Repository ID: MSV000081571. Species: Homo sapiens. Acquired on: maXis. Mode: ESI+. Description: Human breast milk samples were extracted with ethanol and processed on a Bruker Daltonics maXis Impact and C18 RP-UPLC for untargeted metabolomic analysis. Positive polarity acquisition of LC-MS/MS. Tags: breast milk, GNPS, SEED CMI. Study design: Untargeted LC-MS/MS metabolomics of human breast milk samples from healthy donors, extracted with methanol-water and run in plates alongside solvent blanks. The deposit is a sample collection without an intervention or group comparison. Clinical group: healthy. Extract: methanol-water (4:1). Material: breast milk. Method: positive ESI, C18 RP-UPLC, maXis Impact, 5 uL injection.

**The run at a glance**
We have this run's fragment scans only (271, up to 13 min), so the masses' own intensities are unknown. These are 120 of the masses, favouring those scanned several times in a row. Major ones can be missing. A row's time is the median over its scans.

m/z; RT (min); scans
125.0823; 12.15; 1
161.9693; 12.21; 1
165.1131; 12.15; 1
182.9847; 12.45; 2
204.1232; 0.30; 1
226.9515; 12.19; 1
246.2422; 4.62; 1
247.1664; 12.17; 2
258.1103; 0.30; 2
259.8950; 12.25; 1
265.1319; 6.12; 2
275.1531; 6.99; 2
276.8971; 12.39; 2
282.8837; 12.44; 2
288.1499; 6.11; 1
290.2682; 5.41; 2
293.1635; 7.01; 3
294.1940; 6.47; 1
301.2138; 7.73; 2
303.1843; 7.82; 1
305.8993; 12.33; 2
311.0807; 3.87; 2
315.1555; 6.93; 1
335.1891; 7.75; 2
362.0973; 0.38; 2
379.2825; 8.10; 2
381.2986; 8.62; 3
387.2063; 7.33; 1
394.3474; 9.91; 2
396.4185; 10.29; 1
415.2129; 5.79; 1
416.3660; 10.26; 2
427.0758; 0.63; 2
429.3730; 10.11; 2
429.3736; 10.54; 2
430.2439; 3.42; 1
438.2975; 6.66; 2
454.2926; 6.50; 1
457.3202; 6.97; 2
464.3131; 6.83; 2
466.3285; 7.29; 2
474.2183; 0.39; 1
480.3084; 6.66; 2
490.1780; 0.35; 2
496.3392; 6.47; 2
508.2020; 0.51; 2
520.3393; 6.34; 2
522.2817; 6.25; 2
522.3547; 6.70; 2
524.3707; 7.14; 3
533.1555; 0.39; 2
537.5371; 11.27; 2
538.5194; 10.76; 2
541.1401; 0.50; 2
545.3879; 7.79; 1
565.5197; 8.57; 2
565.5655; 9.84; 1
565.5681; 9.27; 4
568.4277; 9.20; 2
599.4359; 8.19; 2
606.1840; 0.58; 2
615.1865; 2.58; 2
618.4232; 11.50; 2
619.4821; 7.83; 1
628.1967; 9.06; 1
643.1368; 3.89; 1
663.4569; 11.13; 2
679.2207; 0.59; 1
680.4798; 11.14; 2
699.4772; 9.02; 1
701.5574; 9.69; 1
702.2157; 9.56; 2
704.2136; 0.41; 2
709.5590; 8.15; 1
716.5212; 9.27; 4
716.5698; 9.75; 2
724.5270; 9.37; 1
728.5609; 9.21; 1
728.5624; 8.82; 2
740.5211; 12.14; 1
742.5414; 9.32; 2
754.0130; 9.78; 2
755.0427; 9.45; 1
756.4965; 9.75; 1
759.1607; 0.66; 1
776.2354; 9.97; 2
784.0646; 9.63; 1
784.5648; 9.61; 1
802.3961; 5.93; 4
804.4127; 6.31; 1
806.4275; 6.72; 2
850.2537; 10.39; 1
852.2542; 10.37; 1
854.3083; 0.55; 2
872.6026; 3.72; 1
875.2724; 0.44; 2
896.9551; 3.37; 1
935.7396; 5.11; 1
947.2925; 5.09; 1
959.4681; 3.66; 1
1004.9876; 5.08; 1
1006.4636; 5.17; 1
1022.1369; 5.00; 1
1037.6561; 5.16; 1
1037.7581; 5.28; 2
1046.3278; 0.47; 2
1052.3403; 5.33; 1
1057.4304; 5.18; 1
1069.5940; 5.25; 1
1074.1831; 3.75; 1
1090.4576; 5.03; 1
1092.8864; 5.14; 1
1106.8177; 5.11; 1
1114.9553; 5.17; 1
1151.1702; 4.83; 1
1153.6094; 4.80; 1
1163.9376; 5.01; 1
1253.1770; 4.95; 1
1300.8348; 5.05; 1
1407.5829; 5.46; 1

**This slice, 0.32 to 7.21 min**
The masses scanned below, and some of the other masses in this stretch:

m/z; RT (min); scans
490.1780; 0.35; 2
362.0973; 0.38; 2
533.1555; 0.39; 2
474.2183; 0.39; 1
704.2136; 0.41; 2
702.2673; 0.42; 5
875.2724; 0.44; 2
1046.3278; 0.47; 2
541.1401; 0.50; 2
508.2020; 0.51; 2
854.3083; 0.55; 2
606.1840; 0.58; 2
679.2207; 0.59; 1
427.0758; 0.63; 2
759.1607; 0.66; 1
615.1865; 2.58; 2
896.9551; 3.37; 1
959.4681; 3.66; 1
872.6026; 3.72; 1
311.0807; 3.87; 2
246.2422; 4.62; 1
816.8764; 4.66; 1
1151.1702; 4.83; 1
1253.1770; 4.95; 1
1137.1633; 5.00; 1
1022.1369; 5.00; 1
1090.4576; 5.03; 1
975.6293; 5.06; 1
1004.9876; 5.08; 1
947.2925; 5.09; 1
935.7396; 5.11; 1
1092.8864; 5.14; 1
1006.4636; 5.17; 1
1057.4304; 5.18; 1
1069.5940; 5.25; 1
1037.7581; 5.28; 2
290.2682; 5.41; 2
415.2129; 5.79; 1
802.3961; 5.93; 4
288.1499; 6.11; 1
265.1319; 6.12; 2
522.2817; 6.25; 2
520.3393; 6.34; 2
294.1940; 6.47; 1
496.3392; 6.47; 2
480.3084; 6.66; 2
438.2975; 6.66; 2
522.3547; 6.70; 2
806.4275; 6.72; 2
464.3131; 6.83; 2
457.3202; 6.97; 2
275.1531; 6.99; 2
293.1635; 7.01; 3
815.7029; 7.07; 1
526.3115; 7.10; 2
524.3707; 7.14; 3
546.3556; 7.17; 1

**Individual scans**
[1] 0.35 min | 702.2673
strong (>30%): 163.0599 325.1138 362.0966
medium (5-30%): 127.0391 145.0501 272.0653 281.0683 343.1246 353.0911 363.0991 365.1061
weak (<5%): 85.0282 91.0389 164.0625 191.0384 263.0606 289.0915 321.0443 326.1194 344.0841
Small ions: 127.0391 C6H7O3+. No confident formula. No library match.

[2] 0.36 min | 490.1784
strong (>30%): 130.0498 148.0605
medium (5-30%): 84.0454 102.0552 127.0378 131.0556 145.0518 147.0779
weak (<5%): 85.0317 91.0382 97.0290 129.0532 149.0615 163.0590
Probably not a sample metabolite as such: magnesium adduct ion, MgC17H30N4O11+.

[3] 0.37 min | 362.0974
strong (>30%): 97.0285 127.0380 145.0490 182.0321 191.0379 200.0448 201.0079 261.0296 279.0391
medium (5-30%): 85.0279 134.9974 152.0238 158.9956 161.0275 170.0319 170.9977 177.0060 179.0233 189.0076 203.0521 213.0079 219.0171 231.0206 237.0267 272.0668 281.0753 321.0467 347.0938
Precursor loses C6H10O5 to 200.0448. Small ions: 97.0285 C5H5O2+, 85.0279 C4H5O2+. No confident formula. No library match.

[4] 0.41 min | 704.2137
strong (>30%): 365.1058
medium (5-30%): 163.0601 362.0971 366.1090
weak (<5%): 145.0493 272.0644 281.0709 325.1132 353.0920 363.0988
Candidate ion formulas, none certain: C26H43NO19P+, score 0.14; C28H38N3O18+, score 0.11. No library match.

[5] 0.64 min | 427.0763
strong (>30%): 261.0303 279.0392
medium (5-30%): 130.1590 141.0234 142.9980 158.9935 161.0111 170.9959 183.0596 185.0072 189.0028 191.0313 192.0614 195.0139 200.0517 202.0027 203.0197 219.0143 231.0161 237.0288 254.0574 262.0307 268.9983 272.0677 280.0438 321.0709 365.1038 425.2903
Small ions: 142.9980 C5H3O5+, 130.1590 C8H20N+. No confident formula. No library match.

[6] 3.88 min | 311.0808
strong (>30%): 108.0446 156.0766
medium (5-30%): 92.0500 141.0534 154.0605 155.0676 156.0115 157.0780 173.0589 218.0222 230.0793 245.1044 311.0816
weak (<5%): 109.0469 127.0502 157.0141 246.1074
[M+H]+ of C12H14N4O4S, probably Sulfadimethoxine, COc1cc(NS(=O)(=O)c2ccc(N)cc2)nc(OC)n1. Class: Benzene and substituted derivatives.
Chance of each structure for C12H14N4O4S [M+H]+: 0.78 Sulfadimethoxine, COc1cc(NS(=O)(=O)c2ccc(N)cc2)nc(OC)n1 | 0.09 sulphamoprine, COc1cc(OC)nc(NS(=O)(=O)c2ccc(N)cc2)n1 | 0.05 Sulfadoxine, COc1ncnc(NS(=O)(=O)c2ccc(N)cc2)c1OC | 0.08 something else
Peaks: 92.0500 = C6H6N+ | 108.0446 = C6H6NO+ | 127.0502 = C5H7N2O2+ (loss of C7H8N2O2S) | 154.0605 = C6H8N3O2+ (loss of C6H7NO2S) | 156.0115 = C6H6NO2S+ (loss of C6H9N3O2) | 156.0766 = C6H10N3O2+ (loss of C6H5NO2S) | 218.0222 = C6H8N3O4S+ (loss of C6H7N) | 311.0816 = precursor

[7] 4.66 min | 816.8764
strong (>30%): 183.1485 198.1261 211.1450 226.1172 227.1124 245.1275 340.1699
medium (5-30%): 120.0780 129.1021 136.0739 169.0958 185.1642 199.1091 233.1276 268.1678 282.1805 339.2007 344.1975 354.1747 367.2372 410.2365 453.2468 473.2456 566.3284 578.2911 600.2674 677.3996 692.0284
Small ions: 129.1021 C6H13N2O+. No confident formula. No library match.

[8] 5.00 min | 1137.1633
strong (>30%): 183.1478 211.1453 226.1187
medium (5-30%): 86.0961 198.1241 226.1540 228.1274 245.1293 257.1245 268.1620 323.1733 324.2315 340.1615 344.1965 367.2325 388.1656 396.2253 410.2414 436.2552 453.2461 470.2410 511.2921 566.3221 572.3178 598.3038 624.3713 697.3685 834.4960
Small ions: 86.0961 C5H12N+. No confident formula. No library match.

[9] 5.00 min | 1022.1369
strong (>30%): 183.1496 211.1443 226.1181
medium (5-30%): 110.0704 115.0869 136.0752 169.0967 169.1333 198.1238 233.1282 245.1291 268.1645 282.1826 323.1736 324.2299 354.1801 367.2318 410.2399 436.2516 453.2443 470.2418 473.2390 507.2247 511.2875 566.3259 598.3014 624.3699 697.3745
Small ions: 169.1333 C9H17N2O+, 115.0869 C5H11N2O+, 110.0704 C5H8N3+. No confident formula. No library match.

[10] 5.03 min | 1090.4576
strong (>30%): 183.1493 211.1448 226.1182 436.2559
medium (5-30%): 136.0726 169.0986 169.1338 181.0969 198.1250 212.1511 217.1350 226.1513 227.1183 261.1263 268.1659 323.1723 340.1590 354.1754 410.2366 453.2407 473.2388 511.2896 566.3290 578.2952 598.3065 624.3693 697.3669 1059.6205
Small ions: 169.1338 C9H17N2O+. No confident formula. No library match.

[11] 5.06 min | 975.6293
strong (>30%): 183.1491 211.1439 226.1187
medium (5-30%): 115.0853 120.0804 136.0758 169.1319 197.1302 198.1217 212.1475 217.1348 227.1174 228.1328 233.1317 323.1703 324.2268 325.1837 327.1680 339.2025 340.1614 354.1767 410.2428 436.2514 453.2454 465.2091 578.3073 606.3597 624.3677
Small ions: 136.0758 C8H10NO+, 120.0804 C8H10N+. Commonly read as 136.0758 (tyrosine immonium), 120.0804 (phenylalanine immonium), though other structures fit. No confident formula. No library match.

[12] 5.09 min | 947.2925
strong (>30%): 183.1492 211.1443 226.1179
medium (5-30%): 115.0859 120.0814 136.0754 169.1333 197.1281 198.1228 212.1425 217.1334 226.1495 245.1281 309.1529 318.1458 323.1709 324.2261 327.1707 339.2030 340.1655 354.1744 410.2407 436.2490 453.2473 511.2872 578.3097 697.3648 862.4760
Small ions: 120.0814 C8H10N+, 115.0859 C5H11N2O+. No confident formula. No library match.

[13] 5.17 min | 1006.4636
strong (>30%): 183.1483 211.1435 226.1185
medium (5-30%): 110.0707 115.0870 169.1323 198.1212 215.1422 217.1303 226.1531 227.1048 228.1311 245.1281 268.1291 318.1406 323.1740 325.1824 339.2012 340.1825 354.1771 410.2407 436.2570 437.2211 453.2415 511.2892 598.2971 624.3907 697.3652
Small ions: 115.0870 C5H11N2O+, 110.0707 C5H8N3+. Commonly read as 110.0707 (histidine immonium), though other structures fit. No confident formula. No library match.

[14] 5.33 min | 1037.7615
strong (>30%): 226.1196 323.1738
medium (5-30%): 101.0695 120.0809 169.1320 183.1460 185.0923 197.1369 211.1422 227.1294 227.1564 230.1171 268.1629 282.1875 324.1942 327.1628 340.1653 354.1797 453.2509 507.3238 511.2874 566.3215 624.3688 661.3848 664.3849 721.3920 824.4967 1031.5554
Small ions: 120.0809 C8H10N+. Commonly read as 120.0809 (phenylalanine immonium), though other structures fit. No confident formula. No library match.

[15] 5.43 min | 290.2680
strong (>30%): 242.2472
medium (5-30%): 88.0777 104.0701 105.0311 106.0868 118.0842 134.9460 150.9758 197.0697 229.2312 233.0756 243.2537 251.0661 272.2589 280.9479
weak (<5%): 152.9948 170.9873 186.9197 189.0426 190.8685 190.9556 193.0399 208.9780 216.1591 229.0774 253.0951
The ion is C16H36NO3+. This scan alone may not settle the call.
Chance of each structure: 0.06 16-hydroxypalmitic acid, O=C(O)CCCCCCCCCCCCCCCO as [M+NH4]+ | 0.04 N,N-bis(2-hydroxyethyl)dodecan-1-amine oxide, CCCCCCCCCCCC[N+]([O-])(CCO)CCO as [M+H]+ | 0.03 hydroxyhexadecanoate, CCCCCCCCCCCCCCC(O)C(=O)O as [M+NH4]+ | 0.87 something else
Peaks: 104.0701 = C4H10NO2+ (loss of C12H26O) | 106.0868 = C4H12NO2+ (loss of C12H24O) | 242.2472 = C15H32NO+ (loss of CH4O2) | 272.2589 = C16H34NO2+ (loss of H2O)

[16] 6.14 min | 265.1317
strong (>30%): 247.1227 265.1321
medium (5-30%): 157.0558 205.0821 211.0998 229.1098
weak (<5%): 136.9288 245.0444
Ion formula probably C17H17N2O+. This scan alone may not settle the call.
Peaks: 211.0998 = C14H13NO+• | 247.1227 = C17H15N2+ (loss of H2O) | 265.1321 = precursor

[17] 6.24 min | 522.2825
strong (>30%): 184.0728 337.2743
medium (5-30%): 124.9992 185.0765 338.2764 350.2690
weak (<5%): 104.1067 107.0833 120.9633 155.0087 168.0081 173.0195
Tentatively the lipid LPS 18:2 (C24H44NO9P, [M+H]+).
Peaks: 124.9992 = C2H6O4P+ | 184.0728 = C5H15NO4P+ | 337.2743 = C21H37O3+ (loss of C3H8NO6P) | 350.2690 = C21H36NO3+ (loss of C3H9O6P)

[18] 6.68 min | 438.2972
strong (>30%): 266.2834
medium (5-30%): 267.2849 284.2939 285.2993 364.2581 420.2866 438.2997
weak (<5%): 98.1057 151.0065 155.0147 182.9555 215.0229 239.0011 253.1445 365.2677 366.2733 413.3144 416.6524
Likely the lipid LPE O-16:1 (C21H44NO6P, [M+H]+). This scan alone may not settle the call.
Peaks: 266.2834 = C18H36N+ (loss of C3H9O6P) | 284.2939 = C18H38NO+ (loss of C3H7O5P) | 420.2866 = C21H43NO5P+ (loss of H2O) | 438.2997 = precursor

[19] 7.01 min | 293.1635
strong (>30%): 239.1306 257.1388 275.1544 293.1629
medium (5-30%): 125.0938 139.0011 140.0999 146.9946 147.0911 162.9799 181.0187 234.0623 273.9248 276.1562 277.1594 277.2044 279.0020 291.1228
Precursor loses 3 H2O to 239.1306. Small ions: 147.0911 C9H11N2+. No confident formula. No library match.

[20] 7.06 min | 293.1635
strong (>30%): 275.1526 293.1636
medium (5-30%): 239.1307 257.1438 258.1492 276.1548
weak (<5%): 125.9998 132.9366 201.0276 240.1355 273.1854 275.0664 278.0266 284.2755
Precursor loses H2O to 275.1526. Candidate ion formulas, none certain: C19H21N2O+, score 0.82. If right, neutral C19H20N2O, [M+H]+. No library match.

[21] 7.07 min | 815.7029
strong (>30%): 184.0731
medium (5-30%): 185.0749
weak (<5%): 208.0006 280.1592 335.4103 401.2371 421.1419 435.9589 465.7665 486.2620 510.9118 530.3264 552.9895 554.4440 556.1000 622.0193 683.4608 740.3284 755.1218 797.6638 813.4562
sphingomyelin; SM 42:1;O2; C47H95N2O6P; [M+H]+.
Peaks: 184.0731 = C5H15NO4P+

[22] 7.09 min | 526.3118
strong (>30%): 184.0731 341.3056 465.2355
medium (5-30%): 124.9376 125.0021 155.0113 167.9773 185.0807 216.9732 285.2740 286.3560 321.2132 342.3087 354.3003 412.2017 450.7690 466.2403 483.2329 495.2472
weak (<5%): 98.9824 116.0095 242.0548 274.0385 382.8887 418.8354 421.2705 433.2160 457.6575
Tentatively the lipid LPS 18:0 (C24H48NO9P, [M+H]+).
Peaks: 184.0731 = C5H15NO4P+ | 185.0807 = C9H13O4+ | 216.9732 = C3H6O9P+ | 341.3056 = C21H41O3+ (loss of C3H8NO6P) | 354.3003 = C21H40NO3+ (loss of C3H9O6P) | 421.2705 = C21H42O6P+ (loss of C3H7NO3)

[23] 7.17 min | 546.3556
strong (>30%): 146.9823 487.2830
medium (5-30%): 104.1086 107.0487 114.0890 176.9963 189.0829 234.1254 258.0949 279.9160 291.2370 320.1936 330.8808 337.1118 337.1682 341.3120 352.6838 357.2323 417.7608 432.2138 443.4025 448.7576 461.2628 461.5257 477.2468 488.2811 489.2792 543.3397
The ion is C26H54NNaO7P+. This scan alone may not settle the call.

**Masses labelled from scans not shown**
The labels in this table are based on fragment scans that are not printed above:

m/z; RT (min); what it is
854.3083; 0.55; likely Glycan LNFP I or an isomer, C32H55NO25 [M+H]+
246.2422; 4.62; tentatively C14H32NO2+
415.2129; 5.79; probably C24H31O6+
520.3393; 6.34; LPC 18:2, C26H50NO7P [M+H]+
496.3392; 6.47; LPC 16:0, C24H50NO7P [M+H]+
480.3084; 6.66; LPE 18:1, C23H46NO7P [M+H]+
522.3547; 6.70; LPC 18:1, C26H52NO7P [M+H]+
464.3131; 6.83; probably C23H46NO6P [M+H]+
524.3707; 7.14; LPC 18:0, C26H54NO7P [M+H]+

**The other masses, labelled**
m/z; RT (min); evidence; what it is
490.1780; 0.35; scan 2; probably a magnesium adduct ion
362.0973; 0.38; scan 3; unassigned
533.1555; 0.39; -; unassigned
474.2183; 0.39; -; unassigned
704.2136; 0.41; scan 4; unassigned
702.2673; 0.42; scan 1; unassigned
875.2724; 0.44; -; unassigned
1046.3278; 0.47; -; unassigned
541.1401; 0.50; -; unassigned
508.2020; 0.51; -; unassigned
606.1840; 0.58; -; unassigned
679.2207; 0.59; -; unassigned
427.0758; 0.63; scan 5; unassigned
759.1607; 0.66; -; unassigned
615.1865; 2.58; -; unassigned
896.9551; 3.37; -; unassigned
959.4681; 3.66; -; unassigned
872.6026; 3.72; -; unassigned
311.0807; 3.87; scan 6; likely Sulfadimethoxine, C12H14N4O4S [M+H]+, often an added standard
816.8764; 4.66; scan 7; unassigned
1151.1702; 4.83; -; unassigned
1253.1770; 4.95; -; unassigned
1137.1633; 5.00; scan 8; unassigned
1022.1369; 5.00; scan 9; unassigned
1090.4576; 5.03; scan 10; unassigned
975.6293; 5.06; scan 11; unassigned
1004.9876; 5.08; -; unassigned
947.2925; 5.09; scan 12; unassigned
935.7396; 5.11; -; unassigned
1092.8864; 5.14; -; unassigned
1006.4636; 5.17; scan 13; unassigned
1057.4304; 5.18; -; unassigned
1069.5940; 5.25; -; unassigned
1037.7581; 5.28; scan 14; unassigned
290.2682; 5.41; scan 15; probably C16H36NO3+
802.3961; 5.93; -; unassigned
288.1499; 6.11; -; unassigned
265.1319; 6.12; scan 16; tentatively C17H17N2O+
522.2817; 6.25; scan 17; tentatively LPS 18:2, C24H44NO9P [M+H]+
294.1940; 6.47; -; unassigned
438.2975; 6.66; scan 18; likely LPE O-16:1, C21H44NO6P [M+H]+
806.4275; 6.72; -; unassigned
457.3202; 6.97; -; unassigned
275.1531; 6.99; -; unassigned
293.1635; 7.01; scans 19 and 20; unassigned
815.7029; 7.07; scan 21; SM 42:1;O2, C47H95N2O6P [M+H]+
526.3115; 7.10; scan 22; tentatively LPS 18:0, C24H48NO9P [M+H]+
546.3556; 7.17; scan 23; probably C26H54NNaO7P+